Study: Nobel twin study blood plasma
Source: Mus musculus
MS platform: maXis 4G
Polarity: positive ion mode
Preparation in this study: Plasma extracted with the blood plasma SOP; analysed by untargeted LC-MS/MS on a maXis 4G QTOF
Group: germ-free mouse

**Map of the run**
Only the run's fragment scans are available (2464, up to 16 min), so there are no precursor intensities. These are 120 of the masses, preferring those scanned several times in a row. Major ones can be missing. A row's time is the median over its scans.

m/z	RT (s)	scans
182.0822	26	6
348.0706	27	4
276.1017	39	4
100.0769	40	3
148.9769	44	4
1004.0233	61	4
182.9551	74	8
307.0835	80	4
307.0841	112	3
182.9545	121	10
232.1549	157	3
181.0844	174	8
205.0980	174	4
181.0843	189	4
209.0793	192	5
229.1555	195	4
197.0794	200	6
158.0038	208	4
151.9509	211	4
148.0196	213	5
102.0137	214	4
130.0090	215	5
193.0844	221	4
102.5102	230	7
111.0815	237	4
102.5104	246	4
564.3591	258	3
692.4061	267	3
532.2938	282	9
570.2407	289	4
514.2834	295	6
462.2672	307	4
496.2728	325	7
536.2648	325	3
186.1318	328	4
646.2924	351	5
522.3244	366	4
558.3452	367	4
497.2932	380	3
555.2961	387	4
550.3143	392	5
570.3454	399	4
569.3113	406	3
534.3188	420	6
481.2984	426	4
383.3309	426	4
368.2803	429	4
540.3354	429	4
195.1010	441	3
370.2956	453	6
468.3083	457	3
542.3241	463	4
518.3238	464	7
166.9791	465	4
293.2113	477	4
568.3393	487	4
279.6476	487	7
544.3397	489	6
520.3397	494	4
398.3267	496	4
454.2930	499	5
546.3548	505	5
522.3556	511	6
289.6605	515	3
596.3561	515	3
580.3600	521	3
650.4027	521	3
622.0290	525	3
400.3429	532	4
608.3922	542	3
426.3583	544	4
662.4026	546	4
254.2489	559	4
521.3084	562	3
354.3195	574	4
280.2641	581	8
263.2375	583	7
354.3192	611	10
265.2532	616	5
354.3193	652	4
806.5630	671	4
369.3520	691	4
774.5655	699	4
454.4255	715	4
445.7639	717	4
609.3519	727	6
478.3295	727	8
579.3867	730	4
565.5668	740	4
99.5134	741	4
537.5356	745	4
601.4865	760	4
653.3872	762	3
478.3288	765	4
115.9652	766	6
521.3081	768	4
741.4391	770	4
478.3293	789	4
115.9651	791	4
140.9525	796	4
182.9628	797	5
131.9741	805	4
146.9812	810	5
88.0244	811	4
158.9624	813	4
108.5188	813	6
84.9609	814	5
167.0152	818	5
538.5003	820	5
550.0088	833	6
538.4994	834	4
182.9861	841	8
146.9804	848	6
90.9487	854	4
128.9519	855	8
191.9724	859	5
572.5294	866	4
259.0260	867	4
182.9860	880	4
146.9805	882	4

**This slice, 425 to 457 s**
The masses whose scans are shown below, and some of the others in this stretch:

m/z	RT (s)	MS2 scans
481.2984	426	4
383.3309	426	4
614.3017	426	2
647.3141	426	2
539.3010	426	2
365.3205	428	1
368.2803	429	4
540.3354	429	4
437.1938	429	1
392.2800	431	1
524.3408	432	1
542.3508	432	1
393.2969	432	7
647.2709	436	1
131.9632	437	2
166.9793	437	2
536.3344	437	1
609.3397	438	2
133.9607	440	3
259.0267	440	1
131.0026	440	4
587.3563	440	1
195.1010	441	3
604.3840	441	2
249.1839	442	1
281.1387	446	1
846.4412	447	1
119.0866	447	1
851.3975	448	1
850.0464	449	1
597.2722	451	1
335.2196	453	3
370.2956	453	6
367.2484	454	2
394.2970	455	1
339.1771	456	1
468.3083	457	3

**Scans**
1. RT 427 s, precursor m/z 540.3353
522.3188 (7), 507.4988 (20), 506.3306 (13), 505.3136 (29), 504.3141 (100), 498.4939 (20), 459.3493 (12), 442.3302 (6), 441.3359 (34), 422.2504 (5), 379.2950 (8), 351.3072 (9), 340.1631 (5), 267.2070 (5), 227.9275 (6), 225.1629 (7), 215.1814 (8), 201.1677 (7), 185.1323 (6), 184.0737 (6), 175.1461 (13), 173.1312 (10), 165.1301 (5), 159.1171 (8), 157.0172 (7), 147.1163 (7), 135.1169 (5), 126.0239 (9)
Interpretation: Best ion formula, uncertain: C29H50NO6S+.

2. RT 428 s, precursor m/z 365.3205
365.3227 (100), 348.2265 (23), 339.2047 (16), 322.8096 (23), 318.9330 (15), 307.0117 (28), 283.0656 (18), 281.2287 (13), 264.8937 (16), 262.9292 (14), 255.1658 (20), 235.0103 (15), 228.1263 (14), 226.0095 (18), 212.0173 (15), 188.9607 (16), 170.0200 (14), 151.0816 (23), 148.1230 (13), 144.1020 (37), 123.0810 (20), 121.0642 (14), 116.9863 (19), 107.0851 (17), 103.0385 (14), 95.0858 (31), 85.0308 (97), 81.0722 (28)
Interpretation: Best ion formula, uncertain: C27H41+. This scan alone may not settle the call. Much of the strong signal is not assigned to this ion.

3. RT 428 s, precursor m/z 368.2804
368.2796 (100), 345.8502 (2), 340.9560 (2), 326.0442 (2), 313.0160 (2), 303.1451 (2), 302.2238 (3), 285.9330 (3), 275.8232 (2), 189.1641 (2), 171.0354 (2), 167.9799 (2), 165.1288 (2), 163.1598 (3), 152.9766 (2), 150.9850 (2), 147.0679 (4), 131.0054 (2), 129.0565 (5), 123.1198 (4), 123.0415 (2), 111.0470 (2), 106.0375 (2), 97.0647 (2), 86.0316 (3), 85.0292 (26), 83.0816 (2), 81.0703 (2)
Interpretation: Best ion formula, uncertain: C21H38NO4+.
Assigned peaks: 368.2796 C21H38NO4+ (precursor); 189.1641 C14H21+; 165.1288 C11H17O+; 147.0679 C9H9NO+•; 97.0647 C6H9O+; 85.0292 C4H5O2+; 81.0703 C6H9+

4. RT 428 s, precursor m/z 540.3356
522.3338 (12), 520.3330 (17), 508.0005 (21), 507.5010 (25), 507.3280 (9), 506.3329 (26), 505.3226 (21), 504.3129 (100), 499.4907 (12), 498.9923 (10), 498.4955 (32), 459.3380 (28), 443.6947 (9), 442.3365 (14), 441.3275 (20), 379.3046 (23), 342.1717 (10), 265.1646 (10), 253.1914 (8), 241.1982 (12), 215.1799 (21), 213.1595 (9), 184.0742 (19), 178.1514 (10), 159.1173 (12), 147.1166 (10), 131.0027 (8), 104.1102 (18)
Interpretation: Best ion formula, uncertain: C29H50NO6S+.

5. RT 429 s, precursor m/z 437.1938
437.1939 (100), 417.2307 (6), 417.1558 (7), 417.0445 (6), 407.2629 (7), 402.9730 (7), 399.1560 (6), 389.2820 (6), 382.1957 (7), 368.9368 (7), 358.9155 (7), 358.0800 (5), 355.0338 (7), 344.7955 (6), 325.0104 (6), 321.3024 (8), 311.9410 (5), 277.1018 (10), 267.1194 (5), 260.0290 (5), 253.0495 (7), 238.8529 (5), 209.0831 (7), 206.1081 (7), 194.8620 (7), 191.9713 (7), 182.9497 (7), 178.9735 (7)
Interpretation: Best ion formula, uncertain: C24H30NaO6+.

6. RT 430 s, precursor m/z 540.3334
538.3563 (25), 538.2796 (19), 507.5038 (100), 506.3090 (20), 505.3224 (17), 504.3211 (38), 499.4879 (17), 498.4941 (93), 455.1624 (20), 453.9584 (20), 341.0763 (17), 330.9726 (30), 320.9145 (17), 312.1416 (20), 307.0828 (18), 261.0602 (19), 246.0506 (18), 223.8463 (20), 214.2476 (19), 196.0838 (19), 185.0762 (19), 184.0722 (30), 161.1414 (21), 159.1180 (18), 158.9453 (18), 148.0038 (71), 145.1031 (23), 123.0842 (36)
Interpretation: No confident formula. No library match.

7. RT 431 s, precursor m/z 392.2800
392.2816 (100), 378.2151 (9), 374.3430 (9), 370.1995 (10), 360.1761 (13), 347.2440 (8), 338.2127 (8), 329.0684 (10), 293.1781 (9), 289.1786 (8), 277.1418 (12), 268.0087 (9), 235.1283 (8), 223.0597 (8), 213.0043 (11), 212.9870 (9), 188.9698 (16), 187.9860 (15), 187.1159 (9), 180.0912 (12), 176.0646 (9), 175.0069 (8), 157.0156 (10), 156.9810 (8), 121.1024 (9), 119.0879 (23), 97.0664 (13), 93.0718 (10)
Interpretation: Best ion formula, uncertain: C23H38NO4+. This scan alone may not settle the call.

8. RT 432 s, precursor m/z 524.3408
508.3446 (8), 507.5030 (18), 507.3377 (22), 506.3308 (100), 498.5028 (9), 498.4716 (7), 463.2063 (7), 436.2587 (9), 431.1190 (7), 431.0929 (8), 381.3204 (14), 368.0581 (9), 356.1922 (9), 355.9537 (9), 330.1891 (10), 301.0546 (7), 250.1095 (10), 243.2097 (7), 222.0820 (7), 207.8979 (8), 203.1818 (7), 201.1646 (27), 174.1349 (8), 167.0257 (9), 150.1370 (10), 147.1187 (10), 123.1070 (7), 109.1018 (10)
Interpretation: Likely formula C29H49NO5S ([M+H]+, ion C29H50NO5S+).
Assigned peaks: 506.3308 C29H48NO4S+ loss of H2O; 381.3204 C24H45OS+; 356.1922 C18H30NO4S+; 250.1095 C13H16NO4+; 222.0820 C8H16NO4S+; 203.1818 C15H23+; 201.1646 C15H21+; 147.1187 C11H15+; 109.1018 C8H13+

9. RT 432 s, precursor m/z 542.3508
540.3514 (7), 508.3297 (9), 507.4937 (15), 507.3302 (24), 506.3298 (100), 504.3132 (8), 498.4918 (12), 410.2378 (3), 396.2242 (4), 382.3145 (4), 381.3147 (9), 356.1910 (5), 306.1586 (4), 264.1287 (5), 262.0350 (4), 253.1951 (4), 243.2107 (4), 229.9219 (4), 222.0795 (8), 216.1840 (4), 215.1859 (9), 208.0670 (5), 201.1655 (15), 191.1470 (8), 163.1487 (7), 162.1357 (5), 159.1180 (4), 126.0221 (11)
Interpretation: Likely formula C29H51NO6S ([M+H]+, ion C29H52NO6S+).

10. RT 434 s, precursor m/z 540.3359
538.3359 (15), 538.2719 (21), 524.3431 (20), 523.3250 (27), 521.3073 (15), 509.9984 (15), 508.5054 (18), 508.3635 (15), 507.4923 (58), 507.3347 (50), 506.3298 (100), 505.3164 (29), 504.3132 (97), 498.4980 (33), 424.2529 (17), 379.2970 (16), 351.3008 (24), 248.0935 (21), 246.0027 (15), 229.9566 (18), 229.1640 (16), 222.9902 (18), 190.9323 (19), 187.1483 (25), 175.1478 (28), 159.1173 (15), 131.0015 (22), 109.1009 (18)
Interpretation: Best ion formula, uncertain: C29H50NO6S+. This scan alone may not settle the call.

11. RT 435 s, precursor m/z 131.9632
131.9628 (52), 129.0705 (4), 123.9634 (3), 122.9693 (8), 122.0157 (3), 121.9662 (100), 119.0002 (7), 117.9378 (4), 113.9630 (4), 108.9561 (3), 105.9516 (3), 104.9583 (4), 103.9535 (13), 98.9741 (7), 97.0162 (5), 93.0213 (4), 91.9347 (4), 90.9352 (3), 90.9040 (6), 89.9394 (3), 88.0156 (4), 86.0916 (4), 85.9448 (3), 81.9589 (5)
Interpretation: Reads as inorganic or metal-containing ion.

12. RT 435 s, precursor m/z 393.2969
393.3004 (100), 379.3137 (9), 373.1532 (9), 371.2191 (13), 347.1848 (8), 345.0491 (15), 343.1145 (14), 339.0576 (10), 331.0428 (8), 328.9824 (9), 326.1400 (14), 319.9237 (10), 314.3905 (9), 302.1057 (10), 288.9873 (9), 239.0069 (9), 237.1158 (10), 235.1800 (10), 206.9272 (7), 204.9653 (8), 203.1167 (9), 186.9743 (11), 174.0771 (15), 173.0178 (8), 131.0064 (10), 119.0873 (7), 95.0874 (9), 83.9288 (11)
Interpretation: Ion formula C22H42NaO4+; adduct and structure open. Another ion of the same compound would help confirm this.

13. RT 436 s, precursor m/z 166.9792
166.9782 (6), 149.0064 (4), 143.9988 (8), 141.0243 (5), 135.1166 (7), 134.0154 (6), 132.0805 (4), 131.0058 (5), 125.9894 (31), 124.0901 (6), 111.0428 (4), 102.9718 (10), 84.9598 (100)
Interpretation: Probably not a sample metabolite as such: iron adduct ion, FeC6H7O2+.

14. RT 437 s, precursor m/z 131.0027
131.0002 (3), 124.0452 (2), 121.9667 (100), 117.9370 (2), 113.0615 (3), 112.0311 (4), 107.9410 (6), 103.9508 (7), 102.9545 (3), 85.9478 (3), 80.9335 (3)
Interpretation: Reads as inorganic or metal-containing ion.

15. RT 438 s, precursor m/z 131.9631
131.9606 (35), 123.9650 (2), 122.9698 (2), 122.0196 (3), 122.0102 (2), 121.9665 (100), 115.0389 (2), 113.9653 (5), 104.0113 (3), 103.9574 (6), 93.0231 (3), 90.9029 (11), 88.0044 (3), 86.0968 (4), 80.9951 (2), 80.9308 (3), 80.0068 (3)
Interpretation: Reads as inorganic or metal-containing ion.

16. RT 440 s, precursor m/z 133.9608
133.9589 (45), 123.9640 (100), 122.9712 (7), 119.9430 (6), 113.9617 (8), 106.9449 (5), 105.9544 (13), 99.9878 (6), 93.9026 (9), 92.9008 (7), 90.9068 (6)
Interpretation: Reads as inorganic or metal-containing ion. This scan alone may not settle the call.

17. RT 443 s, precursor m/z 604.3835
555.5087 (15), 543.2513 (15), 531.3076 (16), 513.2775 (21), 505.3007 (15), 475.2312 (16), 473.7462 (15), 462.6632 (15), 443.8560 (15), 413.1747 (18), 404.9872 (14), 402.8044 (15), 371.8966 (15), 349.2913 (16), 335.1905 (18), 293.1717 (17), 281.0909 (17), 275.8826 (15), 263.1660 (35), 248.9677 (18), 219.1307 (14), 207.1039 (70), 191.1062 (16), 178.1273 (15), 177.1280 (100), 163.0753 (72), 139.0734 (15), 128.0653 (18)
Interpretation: Tentatively Cc1cc(CCC(=O)OCCOCCOCCOC(=O)CCc2cc(C)c(O)c(C(C)(C)C)c2)cc(C(C)(C)C)c1O (C34H50O8, [M+NH4]+).

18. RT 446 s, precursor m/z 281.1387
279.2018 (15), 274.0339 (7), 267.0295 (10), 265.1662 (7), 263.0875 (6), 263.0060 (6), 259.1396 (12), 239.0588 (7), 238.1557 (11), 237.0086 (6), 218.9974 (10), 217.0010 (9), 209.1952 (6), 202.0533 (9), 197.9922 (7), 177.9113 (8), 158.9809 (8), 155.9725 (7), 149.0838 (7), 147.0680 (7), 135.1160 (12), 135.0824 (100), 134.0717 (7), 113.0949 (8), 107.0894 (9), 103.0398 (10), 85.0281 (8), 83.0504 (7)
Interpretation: Ion formula C15H21O5+; adduct and structure open. This scan alone may not settle the call. Much of the strong signal is not assigned to this ion.

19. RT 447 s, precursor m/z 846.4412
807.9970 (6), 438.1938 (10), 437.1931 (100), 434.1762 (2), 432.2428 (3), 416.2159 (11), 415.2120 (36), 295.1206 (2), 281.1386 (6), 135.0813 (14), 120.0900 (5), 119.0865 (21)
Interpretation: Best ion formula, uncertain: C48H64NO12+. Another ion of the same compound would help confirm this.
Assigned peaks: 437.1931 C33H25O+; 415.2120 C24H31O6+; 281.1386 C15H21O5+; 135.0813 C9H11O+; 119.0865 C9H11+

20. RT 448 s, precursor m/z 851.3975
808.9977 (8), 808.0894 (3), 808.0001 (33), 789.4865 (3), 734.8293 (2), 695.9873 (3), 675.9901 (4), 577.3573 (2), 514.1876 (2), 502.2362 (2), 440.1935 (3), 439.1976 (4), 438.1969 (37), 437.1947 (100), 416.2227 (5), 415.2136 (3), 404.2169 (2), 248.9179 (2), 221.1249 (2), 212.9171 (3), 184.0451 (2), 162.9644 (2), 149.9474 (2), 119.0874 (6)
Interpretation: Best ion formula, uncertain: C48H60NaO12+.

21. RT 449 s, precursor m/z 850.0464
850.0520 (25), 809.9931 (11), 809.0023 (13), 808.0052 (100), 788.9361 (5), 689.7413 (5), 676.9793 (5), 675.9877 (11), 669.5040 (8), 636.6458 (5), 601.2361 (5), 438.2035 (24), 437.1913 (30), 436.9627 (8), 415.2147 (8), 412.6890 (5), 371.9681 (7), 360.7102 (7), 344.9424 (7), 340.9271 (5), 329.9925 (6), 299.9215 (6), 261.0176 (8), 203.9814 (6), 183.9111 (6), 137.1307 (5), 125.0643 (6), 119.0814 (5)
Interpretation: Mass differences fit C3H6 to 808.0052. No confident formula. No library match.

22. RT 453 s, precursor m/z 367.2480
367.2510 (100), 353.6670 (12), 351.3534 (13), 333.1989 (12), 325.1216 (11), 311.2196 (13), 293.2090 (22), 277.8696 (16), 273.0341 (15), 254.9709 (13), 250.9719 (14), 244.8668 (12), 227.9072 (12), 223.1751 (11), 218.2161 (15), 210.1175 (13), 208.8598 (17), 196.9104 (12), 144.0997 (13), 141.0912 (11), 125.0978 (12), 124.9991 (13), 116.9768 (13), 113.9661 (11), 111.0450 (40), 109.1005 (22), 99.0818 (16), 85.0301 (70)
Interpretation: Best ion formula, uncertain: C21H35O5+. Much of the strong signal is not assigned to this ion.

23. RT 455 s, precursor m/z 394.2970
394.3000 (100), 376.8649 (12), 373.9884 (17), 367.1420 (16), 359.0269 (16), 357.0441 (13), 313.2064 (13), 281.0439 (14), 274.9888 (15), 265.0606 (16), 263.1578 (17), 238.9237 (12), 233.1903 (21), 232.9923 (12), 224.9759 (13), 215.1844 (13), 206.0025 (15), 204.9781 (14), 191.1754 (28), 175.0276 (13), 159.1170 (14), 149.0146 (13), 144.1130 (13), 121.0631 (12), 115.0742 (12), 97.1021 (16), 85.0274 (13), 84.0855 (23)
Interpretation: Best ion formula, uncertain: C23H40NO4+. This scan alone may not settle the call.

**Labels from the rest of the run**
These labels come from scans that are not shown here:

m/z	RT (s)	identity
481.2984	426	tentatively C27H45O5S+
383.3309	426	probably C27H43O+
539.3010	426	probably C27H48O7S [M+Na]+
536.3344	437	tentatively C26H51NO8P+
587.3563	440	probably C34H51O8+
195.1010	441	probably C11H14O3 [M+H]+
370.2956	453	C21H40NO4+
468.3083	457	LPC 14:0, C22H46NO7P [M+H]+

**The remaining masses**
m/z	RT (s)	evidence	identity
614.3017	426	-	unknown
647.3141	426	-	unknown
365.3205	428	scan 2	tentatively C27H41+ (the spectrum may be mixed)
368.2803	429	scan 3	tentatively C21H38NO4+
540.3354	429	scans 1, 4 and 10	tentatively C29H50NO6S+
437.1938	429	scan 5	tentatively C24H30NaO6+
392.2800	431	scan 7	tentatively C23H38NO4+
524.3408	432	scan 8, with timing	probably [M+H-H2O]+ of the molecule that gives 542.3508 (C29H51NO6S)
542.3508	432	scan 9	probably C29H51NO6S [M+H]+
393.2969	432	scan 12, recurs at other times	probably C22H42NaO4+ (perhaps background, or a peak's tail)
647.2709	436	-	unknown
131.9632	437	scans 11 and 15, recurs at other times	probably an inorganic or metal-containing ion (perhaps background, or a peak's tail)
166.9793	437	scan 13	probably an iron adduct ion
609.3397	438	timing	probably [M+Na]+ of the molecule that gives 604.3840 (C34H50O8), usually a lab contaminant
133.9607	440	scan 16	probably an inorganic or metal-containing ion
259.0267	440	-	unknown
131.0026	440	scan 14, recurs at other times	probably an inorganic or metal-containing ion (perhaps background, or a peak's tail)
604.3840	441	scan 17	tentatively Cc1cc(CCC(=O)OCCOCCOCCOC(=O)CCc2cc(C)c(O)c(C(C)(C)C)c2)cc(C(C)(C)C)c1O, C34H50O8 [M+NH4]+, usually a lab contaminant
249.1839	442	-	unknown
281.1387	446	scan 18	probably C15H21O5+ (the spectrum may be mixed)
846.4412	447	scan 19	tentatively C48H64NO12+
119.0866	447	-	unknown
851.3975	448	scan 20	tentatively C48H60NaO12+
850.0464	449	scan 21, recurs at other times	unknown (perhaps background, or a peak's tail)
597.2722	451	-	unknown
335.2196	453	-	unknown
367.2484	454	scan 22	tentatively C21H35O5+ (the spectrum may be mixed)
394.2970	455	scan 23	tentatively C23H40NO4+
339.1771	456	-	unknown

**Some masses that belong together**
- At 432 s, 2 masses probably come from one molecule, C29H51NO6S: 542.3508 [M+H]+ and 524.3408 [M+H-H2O]+.
- At 441 s, 2 masses probably come from one molecule, tentatively Cc1cc(CCC(=O)OCCOCCOCCOC(=O)CCc2cc(C)c(O)c(C(C)(C)C)c2)cc(C(C)(C)C)c1O (C34H50O8), usually a lab contaminant: 604.3840 [M+NH4]+ and 609.3397 [M+Na]+.